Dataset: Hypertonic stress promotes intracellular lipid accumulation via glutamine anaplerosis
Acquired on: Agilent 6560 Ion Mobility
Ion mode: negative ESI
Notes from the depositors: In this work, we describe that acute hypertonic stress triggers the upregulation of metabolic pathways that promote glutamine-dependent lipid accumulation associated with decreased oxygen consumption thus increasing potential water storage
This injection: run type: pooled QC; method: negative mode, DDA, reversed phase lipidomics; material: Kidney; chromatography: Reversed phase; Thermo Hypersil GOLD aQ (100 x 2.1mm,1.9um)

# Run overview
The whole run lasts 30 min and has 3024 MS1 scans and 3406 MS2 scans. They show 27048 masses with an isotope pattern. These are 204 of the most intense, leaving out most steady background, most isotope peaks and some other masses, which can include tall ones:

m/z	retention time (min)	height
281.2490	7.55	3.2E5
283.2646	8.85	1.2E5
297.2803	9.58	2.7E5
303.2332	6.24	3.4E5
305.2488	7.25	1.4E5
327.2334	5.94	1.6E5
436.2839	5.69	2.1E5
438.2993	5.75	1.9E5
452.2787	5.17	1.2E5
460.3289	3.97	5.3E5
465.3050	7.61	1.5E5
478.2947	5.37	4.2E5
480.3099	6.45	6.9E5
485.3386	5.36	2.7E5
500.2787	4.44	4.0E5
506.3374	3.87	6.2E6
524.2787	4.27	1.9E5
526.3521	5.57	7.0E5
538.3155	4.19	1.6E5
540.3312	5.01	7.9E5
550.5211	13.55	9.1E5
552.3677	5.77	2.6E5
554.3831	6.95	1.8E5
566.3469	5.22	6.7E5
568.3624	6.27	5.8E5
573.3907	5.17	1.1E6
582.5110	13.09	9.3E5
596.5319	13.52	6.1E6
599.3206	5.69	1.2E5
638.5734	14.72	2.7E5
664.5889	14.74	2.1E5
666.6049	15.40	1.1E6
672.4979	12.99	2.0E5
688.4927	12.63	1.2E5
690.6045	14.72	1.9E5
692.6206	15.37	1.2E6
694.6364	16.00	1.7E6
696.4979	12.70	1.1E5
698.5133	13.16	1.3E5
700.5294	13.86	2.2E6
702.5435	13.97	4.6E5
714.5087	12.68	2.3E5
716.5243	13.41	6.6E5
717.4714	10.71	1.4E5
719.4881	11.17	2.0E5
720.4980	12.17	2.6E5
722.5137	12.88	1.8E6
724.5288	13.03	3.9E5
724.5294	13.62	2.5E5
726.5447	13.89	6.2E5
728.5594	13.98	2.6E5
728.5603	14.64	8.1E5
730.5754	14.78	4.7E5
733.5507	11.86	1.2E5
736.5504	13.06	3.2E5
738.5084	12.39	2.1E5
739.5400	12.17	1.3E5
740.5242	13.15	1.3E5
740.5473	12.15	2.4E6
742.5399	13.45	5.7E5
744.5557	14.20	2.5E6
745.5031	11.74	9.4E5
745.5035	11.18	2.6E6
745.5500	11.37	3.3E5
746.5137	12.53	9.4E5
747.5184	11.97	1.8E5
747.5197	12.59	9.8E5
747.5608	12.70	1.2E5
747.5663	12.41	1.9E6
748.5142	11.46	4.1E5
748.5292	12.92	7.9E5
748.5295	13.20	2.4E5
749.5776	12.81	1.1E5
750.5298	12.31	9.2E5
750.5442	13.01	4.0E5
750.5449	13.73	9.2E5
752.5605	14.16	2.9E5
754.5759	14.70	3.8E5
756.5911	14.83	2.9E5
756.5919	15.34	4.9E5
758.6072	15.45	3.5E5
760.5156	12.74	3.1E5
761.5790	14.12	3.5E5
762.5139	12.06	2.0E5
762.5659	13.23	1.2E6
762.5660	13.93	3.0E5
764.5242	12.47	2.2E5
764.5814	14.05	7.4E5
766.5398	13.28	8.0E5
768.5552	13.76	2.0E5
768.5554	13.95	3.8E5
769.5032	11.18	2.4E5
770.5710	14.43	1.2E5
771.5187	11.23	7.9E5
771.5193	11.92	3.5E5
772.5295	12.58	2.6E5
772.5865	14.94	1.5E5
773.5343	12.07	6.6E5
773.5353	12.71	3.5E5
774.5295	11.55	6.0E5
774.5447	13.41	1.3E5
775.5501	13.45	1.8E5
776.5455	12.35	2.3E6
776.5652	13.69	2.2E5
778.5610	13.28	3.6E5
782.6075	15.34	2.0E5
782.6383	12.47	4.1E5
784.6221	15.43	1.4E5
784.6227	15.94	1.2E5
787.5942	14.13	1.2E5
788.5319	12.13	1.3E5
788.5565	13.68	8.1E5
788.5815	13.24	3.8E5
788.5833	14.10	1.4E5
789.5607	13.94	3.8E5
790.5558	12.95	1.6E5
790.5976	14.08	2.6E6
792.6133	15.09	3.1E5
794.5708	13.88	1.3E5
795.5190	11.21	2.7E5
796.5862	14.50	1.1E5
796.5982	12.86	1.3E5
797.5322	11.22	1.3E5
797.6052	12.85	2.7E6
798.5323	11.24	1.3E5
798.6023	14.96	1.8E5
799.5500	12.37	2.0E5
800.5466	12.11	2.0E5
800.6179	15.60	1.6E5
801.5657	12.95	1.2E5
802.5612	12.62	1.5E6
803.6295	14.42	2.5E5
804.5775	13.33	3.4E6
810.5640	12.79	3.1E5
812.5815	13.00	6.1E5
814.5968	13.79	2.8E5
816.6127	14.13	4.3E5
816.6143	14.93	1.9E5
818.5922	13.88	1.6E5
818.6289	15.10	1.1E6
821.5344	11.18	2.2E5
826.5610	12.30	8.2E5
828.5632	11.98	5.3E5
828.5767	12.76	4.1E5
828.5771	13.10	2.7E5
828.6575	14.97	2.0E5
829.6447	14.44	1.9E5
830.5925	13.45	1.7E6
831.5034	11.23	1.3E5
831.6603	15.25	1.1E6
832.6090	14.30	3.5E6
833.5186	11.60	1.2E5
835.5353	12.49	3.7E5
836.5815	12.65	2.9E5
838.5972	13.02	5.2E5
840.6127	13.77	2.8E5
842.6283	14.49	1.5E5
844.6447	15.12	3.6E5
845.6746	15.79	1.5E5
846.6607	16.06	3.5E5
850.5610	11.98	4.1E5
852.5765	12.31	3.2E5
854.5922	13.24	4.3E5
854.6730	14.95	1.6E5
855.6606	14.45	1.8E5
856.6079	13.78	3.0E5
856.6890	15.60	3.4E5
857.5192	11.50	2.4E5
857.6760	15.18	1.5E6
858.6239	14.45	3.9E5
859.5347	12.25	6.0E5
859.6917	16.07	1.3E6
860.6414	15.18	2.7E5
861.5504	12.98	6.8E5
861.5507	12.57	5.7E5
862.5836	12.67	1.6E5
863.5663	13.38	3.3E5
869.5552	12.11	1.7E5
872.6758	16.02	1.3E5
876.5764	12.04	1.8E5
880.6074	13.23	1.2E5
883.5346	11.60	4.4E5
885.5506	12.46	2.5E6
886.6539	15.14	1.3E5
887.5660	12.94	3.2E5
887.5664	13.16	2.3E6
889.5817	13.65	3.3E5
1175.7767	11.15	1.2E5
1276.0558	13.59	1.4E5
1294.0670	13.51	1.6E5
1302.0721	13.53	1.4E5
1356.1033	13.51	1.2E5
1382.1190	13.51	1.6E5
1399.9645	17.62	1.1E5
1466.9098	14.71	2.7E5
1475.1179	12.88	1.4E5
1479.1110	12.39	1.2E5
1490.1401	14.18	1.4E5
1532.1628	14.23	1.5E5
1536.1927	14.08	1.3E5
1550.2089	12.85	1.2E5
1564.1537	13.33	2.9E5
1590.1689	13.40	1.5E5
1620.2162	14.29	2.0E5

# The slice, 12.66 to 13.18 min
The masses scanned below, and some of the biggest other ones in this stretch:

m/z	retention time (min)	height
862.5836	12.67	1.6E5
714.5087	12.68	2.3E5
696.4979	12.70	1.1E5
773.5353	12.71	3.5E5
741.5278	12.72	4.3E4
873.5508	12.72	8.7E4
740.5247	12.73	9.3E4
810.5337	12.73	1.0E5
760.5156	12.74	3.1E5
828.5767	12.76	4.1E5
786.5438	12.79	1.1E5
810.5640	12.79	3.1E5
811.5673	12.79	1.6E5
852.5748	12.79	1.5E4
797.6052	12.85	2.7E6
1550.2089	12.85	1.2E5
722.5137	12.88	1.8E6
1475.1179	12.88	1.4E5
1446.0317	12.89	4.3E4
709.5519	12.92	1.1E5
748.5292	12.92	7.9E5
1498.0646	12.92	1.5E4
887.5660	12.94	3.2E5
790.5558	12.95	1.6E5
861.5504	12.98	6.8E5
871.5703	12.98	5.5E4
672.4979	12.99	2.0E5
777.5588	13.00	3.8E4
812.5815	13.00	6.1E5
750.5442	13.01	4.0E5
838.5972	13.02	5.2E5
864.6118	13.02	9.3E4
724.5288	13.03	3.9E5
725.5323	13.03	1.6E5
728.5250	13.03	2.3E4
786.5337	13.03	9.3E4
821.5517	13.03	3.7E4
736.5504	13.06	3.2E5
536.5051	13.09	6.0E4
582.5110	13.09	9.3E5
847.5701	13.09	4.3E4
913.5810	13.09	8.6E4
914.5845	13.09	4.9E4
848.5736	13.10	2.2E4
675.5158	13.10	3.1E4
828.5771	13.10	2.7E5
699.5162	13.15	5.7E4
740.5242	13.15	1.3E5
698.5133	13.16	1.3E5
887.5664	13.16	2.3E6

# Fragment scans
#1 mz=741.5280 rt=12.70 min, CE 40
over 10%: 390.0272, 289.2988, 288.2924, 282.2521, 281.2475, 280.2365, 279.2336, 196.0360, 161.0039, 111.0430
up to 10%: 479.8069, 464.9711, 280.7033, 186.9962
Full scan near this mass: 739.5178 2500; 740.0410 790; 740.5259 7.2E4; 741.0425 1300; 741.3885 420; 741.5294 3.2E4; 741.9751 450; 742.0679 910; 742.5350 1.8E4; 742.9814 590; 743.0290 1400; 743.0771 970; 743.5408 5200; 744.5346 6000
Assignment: Best ion formula, uncertain: C41H75NO8P-. What was isolated is the M+1 isotope of that ion.

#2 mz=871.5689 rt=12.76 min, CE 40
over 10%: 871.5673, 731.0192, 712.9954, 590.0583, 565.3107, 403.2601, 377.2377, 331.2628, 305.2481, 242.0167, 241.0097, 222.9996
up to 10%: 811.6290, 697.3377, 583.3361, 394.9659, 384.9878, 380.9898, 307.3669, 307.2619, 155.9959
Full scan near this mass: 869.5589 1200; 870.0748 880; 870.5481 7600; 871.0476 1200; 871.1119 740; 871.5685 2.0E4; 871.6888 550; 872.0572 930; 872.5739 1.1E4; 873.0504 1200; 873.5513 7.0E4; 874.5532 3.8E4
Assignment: Ion formula C47H84O12P-; adduct and structure open. Likely class: Glycerophospholipids.
Peak assignments:
- m/z 871.5673 precursor
- m/z 403.2601 C21H40O5P-
- m/z 331.2628 C22H35O2-
- m/z 305.2481 C20H33O2-
- m/z 222.9996 C6H8O7P-

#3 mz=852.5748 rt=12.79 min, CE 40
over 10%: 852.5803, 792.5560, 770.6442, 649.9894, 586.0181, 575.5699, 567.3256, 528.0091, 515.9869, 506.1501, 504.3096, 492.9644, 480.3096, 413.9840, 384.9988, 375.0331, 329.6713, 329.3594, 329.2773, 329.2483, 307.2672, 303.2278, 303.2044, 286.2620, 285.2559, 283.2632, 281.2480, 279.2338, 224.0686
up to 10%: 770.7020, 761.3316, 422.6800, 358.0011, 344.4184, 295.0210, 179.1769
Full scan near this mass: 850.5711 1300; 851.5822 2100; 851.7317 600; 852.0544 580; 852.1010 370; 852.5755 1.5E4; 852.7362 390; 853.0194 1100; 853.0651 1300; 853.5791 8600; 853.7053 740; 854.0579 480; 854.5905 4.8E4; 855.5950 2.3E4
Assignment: Best ion formula, uncertain: C47H83NO10P-.

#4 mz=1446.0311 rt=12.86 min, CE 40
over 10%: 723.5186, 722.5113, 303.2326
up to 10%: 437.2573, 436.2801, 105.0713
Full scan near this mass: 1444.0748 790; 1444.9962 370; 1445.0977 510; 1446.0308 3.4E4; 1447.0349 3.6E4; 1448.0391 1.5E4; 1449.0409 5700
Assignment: Ion formula C82H147N2O14P2-; adduct and structure open. This ion alone may not settle the call. Much of the strong signal is not assigned to this ion.

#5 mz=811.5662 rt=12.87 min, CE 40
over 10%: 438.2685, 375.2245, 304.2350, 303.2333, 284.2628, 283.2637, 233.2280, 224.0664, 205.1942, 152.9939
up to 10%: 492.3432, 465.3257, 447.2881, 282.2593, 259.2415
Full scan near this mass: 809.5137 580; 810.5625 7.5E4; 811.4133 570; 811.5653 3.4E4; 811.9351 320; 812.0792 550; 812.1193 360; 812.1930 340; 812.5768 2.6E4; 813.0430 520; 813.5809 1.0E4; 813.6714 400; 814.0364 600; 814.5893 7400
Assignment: Best ion formula, uncertain: C45H81NO9P-. What was isolated is the M+1 isotope of that ion.

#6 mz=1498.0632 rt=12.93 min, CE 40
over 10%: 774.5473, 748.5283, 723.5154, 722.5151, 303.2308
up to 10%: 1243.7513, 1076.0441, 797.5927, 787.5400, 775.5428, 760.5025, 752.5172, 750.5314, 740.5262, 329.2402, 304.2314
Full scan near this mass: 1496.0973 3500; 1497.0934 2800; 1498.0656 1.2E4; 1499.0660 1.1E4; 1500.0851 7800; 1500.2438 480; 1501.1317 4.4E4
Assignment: Ion formula C86H151N2O14P2-; adduct and structure open. This ion alone may not settle the call. Much of the strong signal is not assigned to this ion.

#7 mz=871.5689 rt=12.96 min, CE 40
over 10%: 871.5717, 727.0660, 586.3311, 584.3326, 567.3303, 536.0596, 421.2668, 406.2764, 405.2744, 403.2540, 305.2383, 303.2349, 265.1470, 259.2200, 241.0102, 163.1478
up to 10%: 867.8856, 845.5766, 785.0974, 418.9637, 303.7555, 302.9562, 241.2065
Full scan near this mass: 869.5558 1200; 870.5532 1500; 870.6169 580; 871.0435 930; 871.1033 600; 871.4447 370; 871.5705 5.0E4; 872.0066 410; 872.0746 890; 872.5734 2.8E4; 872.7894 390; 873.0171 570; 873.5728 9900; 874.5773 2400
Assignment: Best ion formula, uncertain: C47H84O12P-.

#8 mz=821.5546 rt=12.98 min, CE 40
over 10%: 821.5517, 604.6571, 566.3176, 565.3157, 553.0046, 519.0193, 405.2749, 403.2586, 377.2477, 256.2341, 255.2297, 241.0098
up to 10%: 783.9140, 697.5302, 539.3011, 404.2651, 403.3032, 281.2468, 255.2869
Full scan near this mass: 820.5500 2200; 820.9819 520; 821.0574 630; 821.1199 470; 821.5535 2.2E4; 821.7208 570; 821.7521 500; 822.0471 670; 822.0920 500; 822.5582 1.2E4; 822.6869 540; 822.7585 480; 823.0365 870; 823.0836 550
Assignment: Ion formula C43H82O12P-; adduct and structure open. This scan alone may not settle the call.

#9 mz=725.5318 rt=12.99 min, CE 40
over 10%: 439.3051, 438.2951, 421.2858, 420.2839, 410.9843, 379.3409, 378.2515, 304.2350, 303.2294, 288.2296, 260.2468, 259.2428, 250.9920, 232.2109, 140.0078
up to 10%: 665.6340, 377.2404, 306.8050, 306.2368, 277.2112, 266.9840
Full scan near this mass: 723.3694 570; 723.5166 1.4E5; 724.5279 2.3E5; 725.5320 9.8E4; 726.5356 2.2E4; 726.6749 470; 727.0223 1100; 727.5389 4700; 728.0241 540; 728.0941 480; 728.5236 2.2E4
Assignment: Best ion formula, uncertain: C41H75NO7P-. What was isolated is the M+1 isotope of that ion.

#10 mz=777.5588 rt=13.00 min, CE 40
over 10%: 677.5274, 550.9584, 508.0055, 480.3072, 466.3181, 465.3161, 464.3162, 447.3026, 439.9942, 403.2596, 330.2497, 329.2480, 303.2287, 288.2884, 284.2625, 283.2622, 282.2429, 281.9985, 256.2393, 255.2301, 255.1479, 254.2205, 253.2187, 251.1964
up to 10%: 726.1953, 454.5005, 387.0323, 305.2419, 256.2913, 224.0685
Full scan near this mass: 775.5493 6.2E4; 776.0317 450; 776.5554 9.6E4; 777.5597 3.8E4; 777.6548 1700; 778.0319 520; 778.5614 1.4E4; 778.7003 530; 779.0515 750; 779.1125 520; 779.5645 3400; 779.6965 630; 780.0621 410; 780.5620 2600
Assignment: Best ion formula, uncertain: C42H80O10P-. What was isolated is the M+2 isotope of that ion.

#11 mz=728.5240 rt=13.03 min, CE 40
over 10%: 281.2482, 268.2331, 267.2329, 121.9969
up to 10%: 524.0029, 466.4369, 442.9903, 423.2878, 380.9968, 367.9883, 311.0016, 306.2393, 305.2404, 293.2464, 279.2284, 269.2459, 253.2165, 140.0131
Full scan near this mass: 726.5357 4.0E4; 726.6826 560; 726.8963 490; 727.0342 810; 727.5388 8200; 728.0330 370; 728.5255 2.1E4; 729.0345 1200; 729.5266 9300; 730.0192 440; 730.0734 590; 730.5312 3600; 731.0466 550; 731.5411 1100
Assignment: Best ion formula, uncertain: C40H75NO8P-.
Peak assignments:
- m/z 423.2878 C21H44O6P-
- m/z 281.2482 C18H33O2-
- m/z 267.2329 C17H31O2-
- m/z 253.2165 C16H29O2-

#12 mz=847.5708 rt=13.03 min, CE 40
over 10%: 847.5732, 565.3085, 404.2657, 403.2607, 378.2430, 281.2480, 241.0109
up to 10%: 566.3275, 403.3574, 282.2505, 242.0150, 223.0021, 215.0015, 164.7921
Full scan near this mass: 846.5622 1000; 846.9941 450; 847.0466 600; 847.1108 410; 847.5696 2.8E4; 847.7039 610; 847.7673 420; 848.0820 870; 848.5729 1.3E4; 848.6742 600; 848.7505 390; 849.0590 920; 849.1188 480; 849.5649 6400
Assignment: Best ion formula, uncertain: C45H84O12P-. Likely class: Glycerophospholipids.
Peak assignments:
- m/z 847.5732 precursor
- m/z 403.3574 C27H47O2-
- m/z 403.2607 C21H40O5P-
- m/z 281.2480 C18H33O2-
- m/z 241.0109 C6H10O8P-

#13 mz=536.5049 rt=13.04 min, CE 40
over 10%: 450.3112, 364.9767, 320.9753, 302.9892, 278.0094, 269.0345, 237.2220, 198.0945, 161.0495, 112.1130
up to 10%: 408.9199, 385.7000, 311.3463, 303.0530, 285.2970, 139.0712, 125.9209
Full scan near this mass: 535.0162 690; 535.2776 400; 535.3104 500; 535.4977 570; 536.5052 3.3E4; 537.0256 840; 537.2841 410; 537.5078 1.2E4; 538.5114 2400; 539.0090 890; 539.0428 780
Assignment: Ion formula C34H66NO3-; adduct and structure open. This ion alone may not settle the call. Much of the strong signal is not assigned to this ion.

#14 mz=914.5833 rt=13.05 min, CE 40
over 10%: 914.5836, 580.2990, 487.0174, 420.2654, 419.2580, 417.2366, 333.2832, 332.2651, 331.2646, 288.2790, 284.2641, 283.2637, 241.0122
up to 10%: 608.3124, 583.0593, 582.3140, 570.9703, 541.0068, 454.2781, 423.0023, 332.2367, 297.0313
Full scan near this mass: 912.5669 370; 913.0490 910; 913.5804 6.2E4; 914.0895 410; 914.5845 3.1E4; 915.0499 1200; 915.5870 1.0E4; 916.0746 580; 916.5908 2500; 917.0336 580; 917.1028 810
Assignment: Ion formula C49H86O13P-; adduct and structure open. What was isolated is the M+1 isotope of that ion.

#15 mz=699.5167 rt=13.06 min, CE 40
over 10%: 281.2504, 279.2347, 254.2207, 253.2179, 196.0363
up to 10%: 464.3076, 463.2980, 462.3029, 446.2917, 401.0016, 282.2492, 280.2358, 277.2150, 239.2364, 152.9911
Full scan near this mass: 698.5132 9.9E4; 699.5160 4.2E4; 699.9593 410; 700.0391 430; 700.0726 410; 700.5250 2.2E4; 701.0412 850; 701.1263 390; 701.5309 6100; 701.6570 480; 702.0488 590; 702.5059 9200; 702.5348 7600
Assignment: Ion formula C39H73NO7P-; adduct and structure open. What was isolated is the M+1 isotope of that ion.

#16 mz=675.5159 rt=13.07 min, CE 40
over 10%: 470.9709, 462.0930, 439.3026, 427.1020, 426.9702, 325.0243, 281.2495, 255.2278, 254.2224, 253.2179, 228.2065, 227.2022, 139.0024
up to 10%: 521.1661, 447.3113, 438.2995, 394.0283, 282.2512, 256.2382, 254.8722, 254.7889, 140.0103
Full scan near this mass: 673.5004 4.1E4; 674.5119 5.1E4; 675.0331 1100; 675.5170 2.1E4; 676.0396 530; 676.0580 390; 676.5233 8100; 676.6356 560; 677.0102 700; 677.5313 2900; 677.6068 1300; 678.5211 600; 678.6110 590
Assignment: Ion formula C37H73NO7P-; adduct and structure open. What was isolated is the M+1 isotope of that ion.

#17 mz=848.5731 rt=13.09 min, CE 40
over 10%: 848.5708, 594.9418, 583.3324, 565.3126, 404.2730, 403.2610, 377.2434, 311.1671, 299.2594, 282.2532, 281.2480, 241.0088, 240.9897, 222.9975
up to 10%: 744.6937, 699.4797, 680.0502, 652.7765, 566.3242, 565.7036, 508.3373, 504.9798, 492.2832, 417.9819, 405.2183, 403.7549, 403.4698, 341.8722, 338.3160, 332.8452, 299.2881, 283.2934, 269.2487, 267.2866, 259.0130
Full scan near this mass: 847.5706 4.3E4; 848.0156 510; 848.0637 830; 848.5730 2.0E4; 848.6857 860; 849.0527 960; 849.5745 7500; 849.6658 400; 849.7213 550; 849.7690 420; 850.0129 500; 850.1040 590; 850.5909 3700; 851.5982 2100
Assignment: Best ion formula, uncertain: C45H84O12P-. What was isolated is the M+1 isotope of that ion.

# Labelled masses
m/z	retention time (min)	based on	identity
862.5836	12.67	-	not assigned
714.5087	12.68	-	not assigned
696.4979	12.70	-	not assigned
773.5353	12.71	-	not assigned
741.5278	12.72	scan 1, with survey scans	probably an isotope peak of 740.5247
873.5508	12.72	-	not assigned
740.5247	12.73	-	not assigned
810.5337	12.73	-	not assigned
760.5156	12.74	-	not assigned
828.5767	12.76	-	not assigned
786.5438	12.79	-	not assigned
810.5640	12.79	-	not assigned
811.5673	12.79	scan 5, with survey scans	probably an isotope peak of 810.5640
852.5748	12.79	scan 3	tentatively C47H83NO10P-
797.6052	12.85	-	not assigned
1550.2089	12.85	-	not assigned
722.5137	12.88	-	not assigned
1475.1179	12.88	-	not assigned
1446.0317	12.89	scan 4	probably C82H147N2O14P2- (the spectrum may be mixed)
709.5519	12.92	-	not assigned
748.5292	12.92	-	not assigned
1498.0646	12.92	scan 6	probably C86H151N2O14P2- (the spectrum may be mixed)
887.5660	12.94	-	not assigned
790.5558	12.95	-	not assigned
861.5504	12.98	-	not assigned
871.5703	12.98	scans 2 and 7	C47H84O12P-
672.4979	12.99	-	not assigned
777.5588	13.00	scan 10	perhaps an isotope peak of C42H80O10P-
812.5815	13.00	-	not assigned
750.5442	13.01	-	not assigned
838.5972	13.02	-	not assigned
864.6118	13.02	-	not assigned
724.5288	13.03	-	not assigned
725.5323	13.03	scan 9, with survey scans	probably an isotope peak of 724.5288
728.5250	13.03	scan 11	tentatively C40H75NO8P-
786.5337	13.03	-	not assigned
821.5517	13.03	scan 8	probably C43H82O12P-
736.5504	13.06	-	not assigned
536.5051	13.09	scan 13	probably C34H66NO3- (the spectrum may be mixed)
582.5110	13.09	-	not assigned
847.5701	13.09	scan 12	tentatively C45H84O12P-
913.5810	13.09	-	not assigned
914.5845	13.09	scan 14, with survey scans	probably an isotope peak of 913.5810
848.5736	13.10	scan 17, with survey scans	probably an isotope peak of 847.5701
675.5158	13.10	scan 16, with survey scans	probably an isotope peak of 674.5123
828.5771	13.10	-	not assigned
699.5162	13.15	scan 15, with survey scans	probably an isotope peak of 698.5133
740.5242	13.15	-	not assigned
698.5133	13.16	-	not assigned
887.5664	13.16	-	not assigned